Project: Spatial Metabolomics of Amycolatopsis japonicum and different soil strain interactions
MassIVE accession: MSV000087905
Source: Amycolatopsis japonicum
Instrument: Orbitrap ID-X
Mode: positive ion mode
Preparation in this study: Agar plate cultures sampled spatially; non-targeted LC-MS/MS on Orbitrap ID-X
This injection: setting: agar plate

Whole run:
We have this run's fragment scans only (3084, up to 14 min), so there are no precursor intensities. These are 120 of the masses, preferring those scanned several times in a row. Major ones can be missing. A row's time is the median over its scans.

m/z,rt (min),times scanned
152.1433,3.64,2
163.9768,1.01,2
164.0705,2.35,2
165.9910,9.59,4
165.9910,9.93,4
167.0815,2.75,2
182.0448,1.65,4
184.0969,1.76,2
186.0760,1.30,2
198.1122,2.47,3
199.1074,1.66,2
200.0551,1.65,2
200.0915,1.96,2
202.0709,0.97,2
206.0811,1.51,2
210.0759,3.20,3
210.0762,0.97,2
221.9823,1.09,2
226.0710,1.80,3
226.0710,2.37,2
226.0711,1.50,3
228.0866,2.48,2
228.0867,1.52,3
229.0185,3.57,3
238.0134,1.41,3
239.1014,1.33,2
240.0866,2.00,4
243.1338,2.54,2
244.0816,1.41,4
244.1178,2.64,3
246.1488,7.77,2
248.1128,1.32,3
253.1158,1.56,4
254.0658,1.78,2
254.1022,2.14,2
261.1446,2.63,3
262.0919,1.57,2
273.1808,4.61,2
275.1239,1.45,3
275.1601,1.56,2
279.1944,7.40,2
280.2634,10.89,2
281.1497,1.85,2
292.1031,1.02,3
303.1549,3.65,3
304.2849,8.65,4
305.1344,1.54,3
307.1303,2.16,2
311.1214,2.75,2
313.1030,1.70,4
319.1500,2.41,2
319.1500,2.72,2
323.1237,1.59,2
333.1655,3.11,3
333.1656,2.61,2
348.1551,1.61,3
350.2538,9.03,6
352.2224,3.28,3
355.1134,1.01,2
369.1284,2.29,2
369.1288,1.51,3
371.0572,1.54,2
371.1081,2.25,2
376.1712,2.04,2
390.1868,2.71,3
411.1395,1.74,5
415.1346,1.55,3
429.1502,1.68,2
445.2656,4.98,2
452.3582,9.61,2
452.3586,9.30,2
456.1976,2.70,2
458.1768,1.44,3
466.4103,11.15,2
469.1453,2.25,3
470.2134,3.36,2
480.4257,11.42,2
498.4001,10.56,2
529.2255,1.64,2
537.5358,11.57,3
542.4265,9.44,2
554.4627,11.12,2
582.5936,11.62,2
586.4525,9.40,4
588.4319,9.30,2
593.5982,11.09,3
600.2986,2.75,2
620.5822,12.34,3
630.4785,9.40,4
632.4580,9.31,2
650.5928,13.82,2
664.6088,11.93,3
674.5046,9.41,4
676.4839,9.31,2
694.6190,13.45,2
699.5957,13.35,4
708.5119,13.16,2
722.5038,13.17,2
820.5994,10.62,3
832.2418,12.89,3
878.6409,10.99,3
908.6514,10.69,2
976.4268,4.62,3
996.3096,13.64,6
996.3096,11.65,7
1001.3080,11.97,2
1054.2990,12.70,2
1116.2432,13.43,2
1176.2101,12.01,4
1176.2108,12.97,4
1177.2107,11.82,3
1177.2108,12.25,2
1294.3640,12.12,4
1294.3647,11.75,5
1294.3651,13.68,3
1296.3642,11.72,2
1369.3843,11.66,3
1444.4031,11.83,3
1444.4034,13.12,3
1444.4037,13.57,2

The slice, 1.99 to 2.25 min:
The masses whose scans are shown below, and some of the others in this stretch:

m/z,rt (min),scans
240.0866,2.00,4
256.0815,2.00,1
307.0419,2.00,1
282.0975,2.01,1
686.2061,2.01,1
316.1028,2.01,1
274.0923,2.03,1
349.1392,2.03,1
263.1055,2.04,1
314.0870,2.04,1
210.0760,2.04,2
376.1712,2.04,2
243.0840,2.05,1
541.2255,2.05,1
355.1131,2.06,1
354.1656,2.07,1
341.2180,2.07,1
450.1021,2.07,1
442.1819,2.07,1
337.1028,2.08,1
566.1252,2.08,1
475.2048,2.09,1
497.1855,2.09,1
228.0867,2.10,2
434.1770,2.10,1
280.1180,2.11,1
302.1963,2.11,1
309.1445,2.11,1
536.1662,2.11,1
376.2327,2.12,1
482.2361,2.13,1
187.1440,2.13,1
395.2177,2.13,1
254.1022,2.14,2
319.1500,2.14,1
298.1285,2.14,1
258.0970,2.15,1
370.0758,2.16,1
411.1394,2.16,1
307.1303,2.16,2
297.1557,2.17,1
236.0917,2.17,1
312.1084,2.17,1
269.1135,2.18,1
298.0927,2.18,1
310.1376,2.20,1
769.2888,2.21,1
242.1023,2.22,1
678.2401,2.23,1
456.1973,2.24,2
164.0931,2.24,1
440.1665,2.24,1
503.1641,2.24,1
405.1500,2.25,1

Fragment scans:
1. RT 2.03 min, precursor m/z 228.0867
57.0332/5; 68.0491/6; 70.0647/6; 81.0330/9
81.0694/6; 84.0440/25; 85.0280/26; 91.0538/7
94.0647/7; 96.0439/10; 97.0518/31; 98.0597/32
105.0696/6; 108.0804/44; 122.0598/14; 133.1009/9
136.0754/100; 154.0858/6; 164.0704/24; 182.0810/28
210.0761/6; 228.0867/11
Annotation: Composition C10H14NO5+; not identified further. (p = 1.00). Class: Carboxylic acids and derivatives.
Peak assignments: m/z 228.0867 C10H14NO5+ (precursor) | m/z 210.0761 C10H12NO4+ | m/z 182.0810 C9H12NO3+ | m/z 164.0704 C9H10NO2+ | m/z 154.0858 C8H12NO2+ | m/z 136.0754 C8H10NO+ | m/z 122.0598 C7H8NO+ | m/z 108.0804 C7H10N+ | m/z 105.0696 C8H9+ | m/z 98.0597 C5H8NO+ | m/z 96.0439 C5H6NO+ | m/z 94.0647 C6H8N+ | m/z 91.0538 C7H7+ | m/z 85.0280 C4H5O2+ | m/z 84.0440 C4H6NO+ | m/z 81.0694 C6H9+ | m/z 81.0330 C5H5O+ | m/z 70.0647 C4H8N+ | m/z 68.0491 C4H6N+ | m/z 57.0332 C3H5O+

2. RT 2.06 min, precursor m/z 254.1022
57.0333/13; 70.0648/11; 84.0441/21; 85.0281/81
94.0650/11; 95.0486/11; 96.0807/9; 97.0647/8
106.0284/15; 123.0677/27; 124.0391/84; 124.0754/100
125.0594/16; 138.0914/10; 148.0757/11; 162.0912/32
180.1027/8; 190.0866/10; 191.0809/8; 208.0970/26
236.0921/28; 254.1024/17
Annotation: [M+H]+ of C12H15NO5; best candidate, uncertain: 2-(2,6-dimethyl-4-oxo-1-pyridinyl)pentanedioic acid, Cc1cc(=O)cc(C)n1C(CCC(=O)O)C(=O)O. (p = 0.63).
Peak assignments: m/z 254.1024 C12H16NO5+ (precursor) | m/z 236.0921 C12H14NO4+ | m/z 208.0970 C11H14NO3+ | m/z 190.0866 C11H12NO2+ | m/z 162.0912 C10H12NO+ | m/z 148.0757 C9H10NO+ | m/z 138.0914 C8H12NO+ | m/z 125.0594 C7H9O2+ | m/z 124.0754 C7H10NO+ | m/z 124.0391 C6H6NO2+ | m/z 123.0677 C7H9NO+• | m/z 106.0284 C6H4NO+ | m/z 97.0647 C6H9O+ | m/z 96.0807 C6H10N+ | m/z 95.0486 C6H7O+ | m/z 94.0650 C6H8N+ | m/z 85.0281 C4H5O2+ | m/z 84.0441 C4H6NO+ | m/z 70.0648 C4H8N+ | m/z 57.0333 C3H5O+
Ranked candidates for C12H15NO5 [M+H]+: 2-(2,6-dimethyl-4-oxo-1-pyridinyl)pentanedioic acid, Cc1cc(=O)cc(C)n1C(CCC(=O)O)C(=O)O, p=0.63 | not listed, p=0.37

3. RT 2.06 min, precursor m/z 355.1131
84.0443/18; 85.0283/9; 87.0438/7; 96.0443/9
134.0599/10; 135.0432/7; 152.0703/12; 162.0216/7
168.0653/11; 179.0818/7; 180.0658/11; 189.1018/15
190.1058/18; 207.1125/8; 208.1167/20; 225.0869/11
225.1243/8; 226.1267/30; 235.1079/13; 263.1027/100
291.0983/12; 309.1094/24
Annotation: Best ion formula, uncertain: C15H19N2O8+. (p = 0.63). Class: Carboxylic acids and derivatives.
Peak assignments: m/z 263.1027 C13H15N2O4+ | m/z 235.1079 C12H15N2O3+ | m/z 225.0869 C10H13N2O4+ | m/z 207.1125 C11H15N2O2+ | m/z 189.1018 C11H13N2O+ | m/z 180.0658 C9H10NO3+ | m/z 179.0818 C9H11N2O2+ | m/z 168.0653 C8H10NO3+ | m/z 152.0703 C8H10NO2+ | m/z 135.0432 C8H7O2+ | m/z 134.0599 C8H8NO+ | m/z 96.0443 C5H6NO+ | m/z 87.0438 C4H7O2+ | m/z 85.0283 C4H5O2+ | m/z 84.0443 C4H6NO+

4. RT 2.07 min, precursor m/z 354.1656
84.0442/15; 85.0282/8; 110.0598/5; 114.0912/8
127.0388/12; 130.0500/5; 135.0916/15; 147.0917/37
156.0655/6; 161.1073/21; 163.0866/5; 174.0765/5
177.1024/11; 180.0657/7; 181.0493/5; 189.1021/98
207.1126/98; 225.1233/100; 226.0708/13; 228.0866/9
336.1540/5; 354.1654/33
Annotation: Best ion formula, uncertain: C16H24N3O6+. This scan alone may not settle the call. (p = 0.86).
Peak assignments: m/z 354.1654 C16H24N3O6+ (precursor) | m/z 336.1540 C16H22N3O5+ | m/z 228.0866 C10H14NO5+ | m/z 226.0708 C10H12NO5+ | m/z 225.1233 C11H17N2O3+ | m/z 207.1126 C11H15N2O2+ | m/z 189.1021 C11H13N2O+ | m/z 181.0493 C9H9O4+ | m/z 180.0657 C9H10NO3+ | m/z 177.1024 C10H13N2O+ | m/z 174.0765 C7H12NO4+ | m/z 163.0866 C9H11N2O+ | m/z 161.1073 C10H13N2+ | m/z 156.0655 C7H10NO3+ | m/z 147.0917 C9H11N2+ | m/z 135.0916 C8H11N2+ | m/z 130.0500 C5H8NO3+ | m/z 127.0388 C6H7O3+ | m/z 114.0912 C6H12NO+ | m/z 110.0598 C6H8NO+ | m/z 85.0282 C4H5O2+ | m/z 84.0442 C4H6NO+

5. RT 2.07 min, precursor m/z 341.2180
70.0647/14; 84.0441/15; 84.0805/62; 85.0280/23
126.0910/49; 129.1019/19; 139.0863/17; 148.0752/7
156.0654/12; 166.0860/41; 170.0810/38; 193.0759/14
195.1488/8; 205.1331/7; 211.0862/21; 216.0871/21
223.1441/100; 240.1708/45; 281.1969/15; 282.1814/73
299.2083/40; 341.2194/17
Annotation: Best ion formula, uncertain: C16H29N4O4+. (p = 0.64).
Peak assignments: m/z 341.2194 C16H29N4O4+ (precursor) | m/z 282.1814 C14H24N3O3+ | m/z 281.1969 C14H25N4O2+ | m/z 240.1708 C12H22N3O2+ | m/z 223.1441 C12H19N2O2+ | m/z 205.1331 C12H17N2O+ | m/z 195.1488 C11H19N2O+ | m/z 170.0810 C8H12NO3+ | m/z 166.0860 C9H12NO2+ | m/z 156.0654 C7H10NO3+ | m/z 148.0752 C9H10NO+ | m/z 139.0863 C7H11N2O+ | m/z 129.1019 C6H13N2O+ | m/z 126.0910 C7H12NO+ | m/z 85.0280 C4H5O2+ | m/z 84.0805 C5H10N+ | m/z 84.0441 C4H6NO+ | m/z 70.0647 C4H8N+

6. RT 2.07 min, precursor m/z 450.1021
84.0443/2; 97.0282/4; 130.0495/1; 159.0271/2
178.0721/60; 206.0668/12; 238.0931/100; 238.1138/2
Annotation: Composition C14H21N5O10P+; not identified further. (p = 0.94). Class: Purine nucleotides.
Peak assignments: m/z 238.0931 C9H12N5O3+ | m/z 206.0668 C8H8N5O2+ | m/z 178.0721 C7H8N5O+ | m/z 97.0282 C5H5O2+

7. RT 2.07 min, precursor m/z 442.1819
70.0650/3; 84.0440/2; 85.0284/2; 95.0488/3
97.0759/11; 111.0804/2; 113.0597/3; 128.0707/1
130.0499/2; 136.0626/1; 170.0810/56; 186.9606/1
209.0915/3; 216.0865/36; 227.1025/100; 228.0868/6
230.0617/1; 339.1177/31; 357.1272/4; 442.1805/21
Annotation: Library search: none. Tentative formulas, best first: C19H28N3O9+, score 0.74. Top candidate: [M+H]+ of C19H27N3O9. Assuming C19H28N3O9+: assigned product ions: 339.1177 C15H19N2O7+, 228.0868 C10H14NO5+, 227.1025 C10H15N2O4+, 216.0865 C9H14NO5+, 170.0810 C8H12NO3+, 97.0759 C5H9N2+.

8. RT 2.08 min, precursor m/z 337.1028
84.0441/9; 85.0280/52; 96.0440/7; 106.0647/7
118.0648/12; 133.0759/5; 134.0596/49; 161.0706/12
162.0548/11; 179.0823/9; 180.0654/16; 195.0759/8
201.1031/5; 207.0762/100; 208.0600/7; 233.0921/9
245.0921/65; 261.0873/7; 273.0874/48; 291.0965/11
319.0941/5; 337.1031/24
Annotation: Composition C15H17N2O7+; not identified further. (p = 0.99). Class: Carboxylic acids and derivatives.
Peak assignments: m/z 337.1031 C15H17N2O7+ (precursor) | m/z 291.0965 C14H15N2O5+ | m/z 273.0874 C14H13N2O4+ | m/z 261.0873 C13H13N2O4+ | m/z 245.0921 C13H13N2O3+ | m/z 233.0921 C12H13N2O3+ | m/z 208.0600 C10H10NO4+ | m/z 207.0762 C10H11N2O3+ | m/z 195.0759 C9H11N2O3+ | m/z 180.0654 C9H10NO3+ | m/z 162.0548 C9H8NO2+ | m/z 161.0706 C9H9N2O+ | m/z 134.0596 C8H8NO+ | m/z 133.0759 C8H9N2+ | m/z 118.0648 C8H8N+ | m/z 106.0647 C7H8N+ | m/z 96.0440 C5H6NO+ | m/z 85.0280 C4H5O2+ | m/z 84.0441 C4H6NO+

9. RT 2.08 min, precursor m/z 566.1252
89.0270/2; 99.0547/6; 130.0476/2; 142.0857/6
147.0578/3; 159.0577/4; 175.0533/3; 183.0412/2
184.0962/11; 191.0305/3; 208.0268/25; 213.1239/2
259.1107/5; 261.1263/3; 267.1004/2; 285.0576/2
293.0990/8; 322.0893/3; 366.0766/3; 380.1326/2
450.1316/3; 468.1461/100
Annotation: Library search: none. Formula: undetermined. By mass alone: 142.0857 C7H12NO2+, 99.0547 C4H7N2O+.

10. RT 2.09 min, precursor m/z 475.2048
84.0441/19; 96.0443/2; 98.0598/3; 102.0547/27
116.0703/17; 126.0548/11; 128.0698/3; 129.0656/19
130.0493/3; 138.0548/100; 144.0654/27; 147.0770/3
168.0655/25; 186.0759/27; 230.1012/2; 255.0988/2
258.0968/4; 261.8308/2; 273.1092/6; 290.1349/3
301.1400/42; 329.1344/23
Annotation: Composition C19H31N4O10+; not identified further. (p = 0.99). Class: Carboxylic acids and derivatives.
Peak assignments: m/z 329.1344 C14H21N2O7+ | m/z 301.1400 C13H21N2O6+ | m/z 258.0968 C11H16NO6+ | m/z 186.0759 C8H12NO4+ | m/z 168.0655 C8H10NO3+ | m/z 144.0654 C6H10NO3+ | m/z 138.0548 C7H8NO2+ | m/z 129.0656 C5H9N2O2+ | m/z 126.0548 C6H8NO2+ | m/z 116.0703 C5H10NO2+ | m/z 102.0547 C4H8NO2+ | m/z 84.0441 C4H6NO+
Ranked candidates: (NAM)-Aq, CC(=O)NC1C(O)OC(CO)C(O)C1OC(C)C(=O)NC(C)C(=O)NC(CCC(=O)O)C(N)=O as [M+H-H2O]+, p=0.23 | CC(=O)NC1C2OCC(O2)C(O)C1OC(C)C(=O)NC(C)C(=O)NC(CCC(=O)O)C(N)=O as [M+H]+ (in silico), p=0.08 | CC(=O)NC(C=O)C(OC(C)C(=O)NC(C)C(=O)NC(CCC(=O)O)C(N)=O)C(O)C(O)CO as [M+H-H2O]+, p=0.03 | not listed, p=0.66

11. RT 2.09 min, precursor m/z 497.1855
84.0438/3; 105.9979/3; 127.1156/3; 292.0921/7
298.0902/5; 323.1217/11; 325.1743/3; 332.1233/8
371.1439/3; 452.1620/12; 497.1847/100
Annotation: Likely formula C19H30N4O10 ([M+Na]+, ion C19H30N4NaO10+). (p = 0.83). Class: Carboxylic acids and derivatives. Another ion of the same compound would help confirm this.
Peak assignments: m/z 497.1847 C19H30N4NaO10+ (precursor) | m/z 452.1620 C18H27N3NaO9+ | m/z 371.1439 C16H23N2O8+ | m/z 332.1233 C16H18N3O5+ | m/z 325.1743 C16H25N2O5+ | m/z 323.1217 C13H20N2NaO6+ | m/z 292.0921 C13H14N3O5+ | m/z 84.0438 C4H6NO+

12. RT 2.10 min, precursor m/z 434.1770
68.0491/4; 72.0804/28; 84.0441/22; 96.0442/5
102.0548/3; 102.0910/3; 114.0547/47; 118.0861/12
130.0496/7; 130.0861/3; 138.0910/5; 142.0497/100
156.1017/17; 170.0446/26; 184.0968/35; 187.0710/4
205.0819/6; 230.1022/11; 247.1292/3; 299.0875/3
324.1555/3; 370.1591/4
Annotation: Best ion formula, uncertain: C17H28N3O10+. (p = 0.51).
Peak assignments: m/z 230.1022 C10H16NO5+ | m/z 205.0819 C7H13N2O5+ | m/z 184.0968 C9H14NO3+ | m/z 170.0446 C7H8NO4+ | m/z 156.1017 C8H14NO2+ | m/z 142.0497 C6H8NO3+ | m/z 138.0910 C8H12NO+ | m/z 130.0496 C5H8NO3+ | m/z 118.0861 C5H12NO2+ | m/z 114.0547 C5H8NO2+ | m/z 96.0442 C5H6NO+ | m/z 84.0441 C4H6NO+ | m/z 72.0804 C4H10N+

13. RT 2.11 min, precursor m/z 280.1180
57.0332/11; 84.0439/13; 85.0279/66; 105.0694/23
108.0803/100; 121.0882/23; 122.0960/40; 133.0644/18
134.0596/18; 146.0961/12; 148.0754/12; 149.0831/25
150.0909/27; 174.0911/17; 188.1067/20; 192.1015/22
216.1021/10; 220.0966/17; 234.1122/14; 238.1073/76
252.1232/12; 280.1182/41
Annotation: Composition C14H18NO5+; not identified further. (p = 0.99).
Peak assignments: m/z 280.1182 C14H18NO5+ (precursor) | m/z 252.1232 C13H18NO4+ | m/z 238.1073 C12H16NO4+ | m/z 234.1122 C13H16NO3+ | m/z 220.0966 C12H14NO3+ | m/z 216.1021 C13H14NO2+ | m/z 192.1015 C11H14NO2+ | m/z 188.1067 C12H14NO+ | m/z 174.0911 C11H12NO+ | m/z 150.0909 C9H12NO+ | m/z 149.0831 C9H11NO+• | m/z 148.0754 C9H10NO+ | m/z 146.0961 C10H12N+ | m/z 134.0596 C8H8NO+ | m/z 133.0644 C9H9O+ | m/z 122.0960 C8H12N+ | m/z 121.0882 C8H11N+• | m/z 108.0803 C7H10N+ | m/z 105.0694 C8H9+ | m/z 85.0279 C4H5O2+ | m/z 84.0439 C4H6NO+ | m/z 57.0332 C3H5O+

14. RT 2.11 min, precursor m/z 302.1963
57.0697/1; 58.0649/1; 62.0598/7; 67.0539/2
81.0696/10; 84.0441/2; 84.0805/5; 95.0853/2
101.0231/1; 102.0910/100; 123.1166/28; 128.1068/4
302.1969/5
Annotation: [M+H]+ of C15H27NO5; best candidate, uncertain: CC1(C)CC(OC(=O)CCC(=O)O)CC(C)(C)N1CCO. (p = 0.65).
Peak assignments: m/z 302.1969 C15H28NO5+ (precursor) | m/z 123.1166 C9H15+ | m/z 102.0910 C5H12NO+ | m/z 84.0805 C5H10N+ | m/z 81.0696 C6H9+ | m/z 62.0598 C2H8NO+
Ranked candidates for C15H27NO5 [M+H]+: CC1(C)CC(OC(=O)CCC(=O)O)CC(C)(C)N1CCO, p=0.65 | CC1(C)CC(O)CC(C)(C)N1CCOC(=O)CCC(=O)O, p=0.05 | CCON1C(C)(C)CC(OC(=O)CCC(=O)O)CC1(C)C, p=0.04 | CC(O)N1C(C)(C)CC(OC(=O)CCC(=O)O)CC1(C)C, p=0.03 | not listed, p=0.23

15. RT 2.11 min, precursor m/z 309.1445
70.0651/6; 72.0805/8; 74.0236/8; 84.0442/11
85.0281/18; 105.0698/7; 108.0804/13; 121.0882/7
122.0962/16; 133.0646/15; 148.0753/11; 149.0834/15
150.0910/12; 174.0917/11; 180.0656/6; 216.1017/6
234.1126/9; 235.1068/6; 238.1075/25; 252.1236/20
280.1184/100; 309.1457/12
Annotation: Likely formula C15H20N2O5 ([M+H]+, ion C15H21N2O5+). (p = 0.81).
Peak assignments: m/z 309.1457 C15H21N2O5+ (precursor) | m/z 280.1184 C14H18NO5+ | m/z 252.1236 C13H18NO4+ | m/z 238.1075 C12H16NO4+ | m/z 235.1068 C12H15N2O3+ | m/z 234.1126 C13H16NO3+ | m/z 216.1017 C13H14NO2+ | m/z 180.0656 C9H10NO3+ | m/z 174.0917 C11H12NO+ | m/z 150.0910 C9H12NO+ | m/z 149.0834 C9H11NO+• | m/z 148.0753 C9H10NO+ | m/z 133.0646 C9H9O+ | m/z 122.0962 C8H12N+ | m/z 108.0804 C7H10N+ | m/z 105.0698 C8H9+ | m/z 85.0281 C4H5O2+ | m/z 84.0442 C4H6NO+ | m/z 74.0236 C2H4NO2+ | m/z 72.0805 C4H10N+ | m/z 70.0651 C4H8N+

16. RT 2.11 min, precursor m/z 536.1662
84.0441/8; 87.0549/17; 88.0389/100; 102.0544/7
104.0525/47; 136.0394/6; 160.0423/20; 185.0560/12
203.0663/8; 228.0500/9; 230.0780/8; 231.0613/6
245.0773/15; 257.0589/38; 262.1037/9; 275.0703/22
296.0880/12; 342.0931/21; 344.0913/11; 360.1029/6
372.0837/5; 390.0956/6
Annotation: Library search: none. Formula: undetermined. By mass alone: 102.0544 C4H8NO2+, 88.0389 C3H6NO2+, 87.0549 C3H7N2O+, 84.0441 C4H6NO+.

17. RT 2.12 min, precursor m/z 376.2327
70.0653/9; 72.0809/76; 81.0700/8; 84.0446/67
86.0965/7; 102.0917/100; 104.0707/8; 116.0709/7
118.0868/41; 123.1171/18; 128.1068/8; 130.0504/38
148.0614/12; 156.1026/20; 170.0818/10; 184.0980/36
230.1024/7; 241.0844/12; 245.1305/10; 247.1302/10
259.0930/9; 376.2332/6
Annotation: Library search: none. Tentative formulas, best first: C18H34NO7+, score 0.48. By mass alone: 148.0614 C6H6N5+, 128.1068 C7H14NO+, 123.1171 C9H15+, 116.0709 C5H10NO2+, 104.0707 C4H10NO2+, 102.0917 C5H12NO+, 86.0965 C5H12N+, 84.0446 C4H6NO+, 81.0700 C6H9+, 72.0809 C4H10N+, 70.0653 C4H8N+.

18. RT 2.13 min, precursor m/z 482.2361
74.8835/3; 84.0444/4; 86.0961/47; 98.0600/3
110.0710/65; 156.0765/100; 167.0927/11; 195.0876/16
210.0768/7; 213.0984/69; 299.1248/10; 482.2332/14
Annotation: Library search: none. Formula: undetermined. By mass alone: 167.0927 C7H11N4O+, 156.0765 C6H10N3O2+, 110.0710 C5H8N3+, 86.0961 C5H12N+.

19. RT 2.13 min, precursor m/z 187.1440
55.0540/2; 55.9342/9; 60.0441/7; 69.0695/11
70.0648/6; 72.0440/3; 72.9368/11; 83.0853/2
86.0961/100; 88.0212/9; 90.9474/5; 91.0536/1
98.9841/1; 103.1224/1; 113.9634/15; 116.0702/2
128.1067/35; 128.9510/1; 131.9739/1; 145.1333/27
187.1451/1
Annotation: Tentative: N-(5-acetamidopentyl)acetamide (C9H18N2O2, [M+H]+), N(CCCCCNC(C)=O)C(C)=O, or a close isomer. (Carboxylic acids and derivatives).
Peak assignments: m/z 187.1451 C9H19N2O2+ (precursor) | m/z 145.1333 C7H17N2O+ | m/z 128.1067 C7H14NO+ | m/z 103.1224 C5H15N2+ | m/z 86.0961 C5H12N+ | m/z 72.0440 C3H6NO+ | m/z 69.0695 C5H9+ | m/z 60.0441 C2H6NO+

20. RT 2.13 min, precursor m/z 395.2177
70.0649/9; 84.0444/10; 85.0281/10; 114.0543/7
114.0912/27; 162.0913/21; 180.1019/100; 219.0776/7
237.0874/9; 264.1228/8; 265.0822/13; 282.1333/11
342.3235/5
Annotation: Best ion formula, uncertain: C20H31N2O6+. (p = 0.73).
Peak assignments: m/z 282.1333 C14H20NO5+ | m/z 265.0822 C12H13N2O5+ | m/z 264.1228 C14H18NO4+ | m/z 237.0874 C11H13N2O4+ | m/z 180.1019 C10H14NO2+ | m/z 162.0913 C10H12NO+ | m/z 114.0912 C6H12NO+ | m/z 114.0543 C5H8NO2+ | m/z 85.0281 C4H5O2+ | m/z 84.0444 C4H6NO+ | m/z 70.0649 C4H8N+

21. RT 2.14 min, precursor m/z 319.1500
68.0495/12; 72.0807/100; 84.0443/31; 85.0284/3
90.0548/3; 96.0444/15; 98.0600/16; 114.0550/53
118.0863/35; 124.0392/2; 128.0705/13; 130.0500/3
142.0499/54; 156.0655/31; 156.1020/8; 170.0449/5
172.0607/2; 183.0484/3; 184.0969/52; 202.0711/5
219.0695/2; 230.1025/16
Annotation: Likely formula C13H22N2O7 ([M+H]+, ion C13H23N2O7+). (p = 0.98). Class: Carboxylic acids and derivatives.
Peak assignments: m/z 230.1025 C10H16NO5+ | m/z 202.0711 C8H12NO5+ | m/z 184.0969 C9H14NO3+ | m/z 170.0449 C7H8NO4+ | m/z 156.1020 C8H14NO2+ | m/z 156.0655 C7H10NO3+ | m/z 142.0499 C6H8NO3+ | m/z 128.0705 C6H10NO2+ | m/z 118.0863 C5H12NO2+ | m/z 114.0550 C5H8NO2+ | m/z 98.0600 C5H8NO+ | m/z 96.0444 C5H6NO+ | m/z 84.0443 C4H6NO+ | m/z 72.0807 C4H10N+ | m/z 68.0495 C4H6N+

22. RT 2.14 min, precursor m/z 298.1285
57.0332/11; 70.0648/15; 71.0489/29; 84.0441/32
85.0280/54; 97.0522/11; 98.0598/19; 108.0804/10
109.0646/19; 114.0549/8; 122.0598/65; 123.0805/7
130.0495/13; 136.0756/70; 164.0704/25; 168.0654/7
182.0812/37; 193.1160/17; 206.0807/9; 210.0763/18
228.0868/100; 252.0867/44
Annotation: Composition C14H20NO6+; not identified further. (p = 0.96). Class: Carboxylic acids and derivatives.
Peak assignments: m/z 252.0867 C12H14NO5+ | m/z 228.0868 C10H14NO5+ | m/z 210.0763 C10H12NO4+ | m/z 206.0807 C11H12NO3+ | m/z 182.0812 C9H12NO3+ | m/z 168.0654 C8H10NO3+ | m/z 164.0704 C9H10NO2+ | m/z 136.0756 C8H10NO+ | m/z 130.0495 C5H8NO3+ | m/z 123.0805 C8H11O+ | m/z 122.0598 C7H8NO+ | m/z 114.0549 C5H8NO2+ | m/z 109.0646 C7H9O+ | m/z 108.0804 C7H10N+ | m/z 98.0598 C5H8NO+ | m/z 85.0280 C4H5O2+ | m/z 84.0441 C4H6NO+ | m/z 71.0489 C4H7O+ | m/z 70.0648 C4H8N+ | m/z 57.0332 C3H5O+

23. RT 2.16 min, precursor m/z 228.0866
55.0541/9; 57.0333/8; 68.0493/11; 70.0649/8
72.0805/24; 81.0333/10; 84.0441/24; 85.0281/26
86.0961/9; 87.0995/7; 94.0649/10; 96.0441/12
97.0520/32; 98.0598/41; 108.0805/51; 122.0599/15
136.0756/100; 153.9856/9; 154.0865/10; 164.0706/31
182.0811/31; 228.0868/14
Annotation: Composition C10H14NO5+; not identified further. (p = 1.00). Class: Carboxylic acids and derivatives.
Peak assignments: m/z 228.0868 C10H14NO5+ (precursor) | m/z 182.0811 C9H12NO3+ | m/z 164.0706 C9H10NO2+ | m/z 154.0865 C8H12NO2+ | m/z 136.0756 C8H10NO+ | m/z 122.0599 C7H8NO+ | m/z 108.0805 C7H10N+ | m/z 98.0598 C5H8NO+ | m/z 96.0441 C5H6NO+ | m/z 94.0649 C6H8N+ | m/z 85.0281 C4H5O2+ | m/z 84.0441 C4H6NO+ | m/z 81.0333 C5H5O+ | m/z 72.0805 C4H10N+ | m/z 70.0649 C4H8N+ | m/z 68.0493 C4H6N+ | m/z 57.0333 C3H5O+ | m/z 55.0541 C4H7+

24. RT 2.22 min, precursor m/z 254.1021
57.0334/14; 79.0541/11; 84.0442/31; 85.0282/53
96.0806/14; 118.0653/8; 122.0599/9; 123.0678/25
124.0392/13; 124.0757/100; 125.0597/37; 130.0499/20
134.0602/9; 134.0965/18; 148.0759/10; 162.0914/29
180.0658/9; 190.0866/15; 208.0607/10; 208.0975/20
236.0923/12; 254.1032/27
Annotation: Composition C12H16NO5+; not identified further. (p = 0.99).
Peak assignments: m/z 254.1032 C12H16NO5+ (precursor) | m/z 236.0923 C12H14NO4+ | m/z 208.0975 C11H14NO3+ | m/z 208.0607 C10H10NO4+ | m/z 190.0866 C11H12NO2+ | m/z 180.0658 C9H10NO3+ | m/z 162.0914 C10H12NO+ | m/z 148.0759 C9H10NO+ | m/z 134.0965 C9H12N+ | m/z 134.0602 C8H8NO+ | m/z 130.0499 C5H8NO3+ | m/z 125.0597 C7H9O2+ | m/z 124.0757 C7H10NO+ | m/z 124.0392 C6H6NO2+ | m/z 123.0678 C7H9NO+• | m/z 122.0599 C7H8NO+ | m/z 118.0653 C8H8N+ | m/z 96.0806 C6H10N+ | m/z 85.0282 C4H5O2+ | m/z 84.0442 C4H6NO+ | m/z 79.0541 C6H7+ | m/z 57.0334 C3H5O+

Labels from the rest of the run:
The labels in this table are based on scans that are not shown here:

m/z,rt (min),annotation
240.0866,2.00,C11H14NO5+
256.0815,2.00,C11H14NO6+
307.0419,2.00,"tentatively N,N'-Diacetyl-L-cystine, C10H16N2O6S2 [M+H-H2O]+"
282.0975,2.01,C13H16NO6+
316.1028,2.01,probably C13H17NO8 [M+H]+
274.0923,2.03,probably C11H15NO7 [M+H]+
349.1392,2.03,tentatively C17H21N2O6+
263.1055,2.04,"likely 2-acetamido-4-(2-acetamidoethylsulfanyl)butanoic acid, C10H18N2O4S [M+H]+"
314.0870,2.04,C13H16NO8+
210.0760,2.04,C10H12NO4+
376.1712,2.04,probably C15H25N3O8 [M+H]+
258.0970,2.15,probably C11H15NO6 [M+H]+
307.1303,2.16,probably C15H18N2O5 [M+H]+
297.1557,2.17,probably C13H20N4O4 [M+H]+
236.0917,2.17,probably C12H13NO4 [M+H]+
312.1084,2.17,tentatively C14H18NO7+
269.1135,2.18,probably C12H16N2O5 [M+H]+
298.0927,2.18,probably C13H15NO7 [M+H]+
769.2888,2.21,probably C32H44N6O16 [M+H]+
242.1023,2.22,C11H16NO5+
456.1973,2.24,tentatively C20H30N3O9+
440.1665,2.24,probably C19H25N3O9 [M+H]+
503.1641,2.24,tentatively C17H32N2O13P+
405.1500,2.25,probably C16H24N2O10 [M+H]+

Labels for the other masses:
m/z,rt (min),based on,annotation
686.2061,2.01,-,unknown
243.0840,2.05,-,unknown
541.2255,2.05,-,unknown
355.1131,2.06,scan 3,tentatively C15H19N2O8+
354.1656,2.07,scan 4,tentatively C16H24N3O6+
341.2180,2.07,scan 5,tentatively C16H29N4O4+
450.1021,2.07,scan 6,C14H21N5O10P+
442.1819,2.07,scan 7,unknown
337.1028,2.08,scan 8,C15H17N2O7+
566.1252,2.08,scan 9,unknown
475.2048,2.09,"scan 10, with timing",probably [M+H]+ of the molecule that gives 497.1855 (C19H30N4O10)
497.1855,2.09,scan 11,probably C19H30N4O10 [M+Na]+
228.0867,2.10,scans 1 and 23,C10H14NO5+
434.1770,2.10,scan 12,tentatively C17H28N3O10+
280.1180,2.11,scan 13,C14H18NO5+
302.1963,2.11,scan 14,"tentatively CC1(C)CC(OC(=O)CCC(=O)O)CC(C)(C)N1CCO, C15H27NO5 [M+H]+, usually a lab contaminant"
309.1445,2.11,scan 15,probably C15H20N2O5 [M+H]+
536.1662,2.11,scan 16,unknown
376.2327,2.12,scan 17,unknown
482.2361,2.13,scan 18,unknown
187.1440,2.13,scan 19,"tentatively N-(5-acetamidopentyl)acetamide or an isomer, C9H18N2O2 [M+H]+"
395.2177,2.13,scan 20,tentatively C20H31N2O6+
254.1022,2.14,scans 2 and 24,"tentatively 2-(2,6-dimethyl-4-oxo-1-pyridinyl)pentanedioic acid, C12H15NO5 [M+H]+"
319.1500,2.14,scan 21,probably C13H22N2O7 [M+H]+
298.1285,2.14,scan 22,C14H20NO6+
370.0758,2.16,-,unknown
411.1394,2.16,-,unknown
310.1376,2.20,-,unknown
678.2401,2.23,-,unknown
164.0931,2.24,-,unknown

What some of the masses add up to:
- At 2.09 min, 2 masses probably come from one molecule, C19H30N4O10: 497.1855 [M+Na]+ and 475.2048 [M+H]+.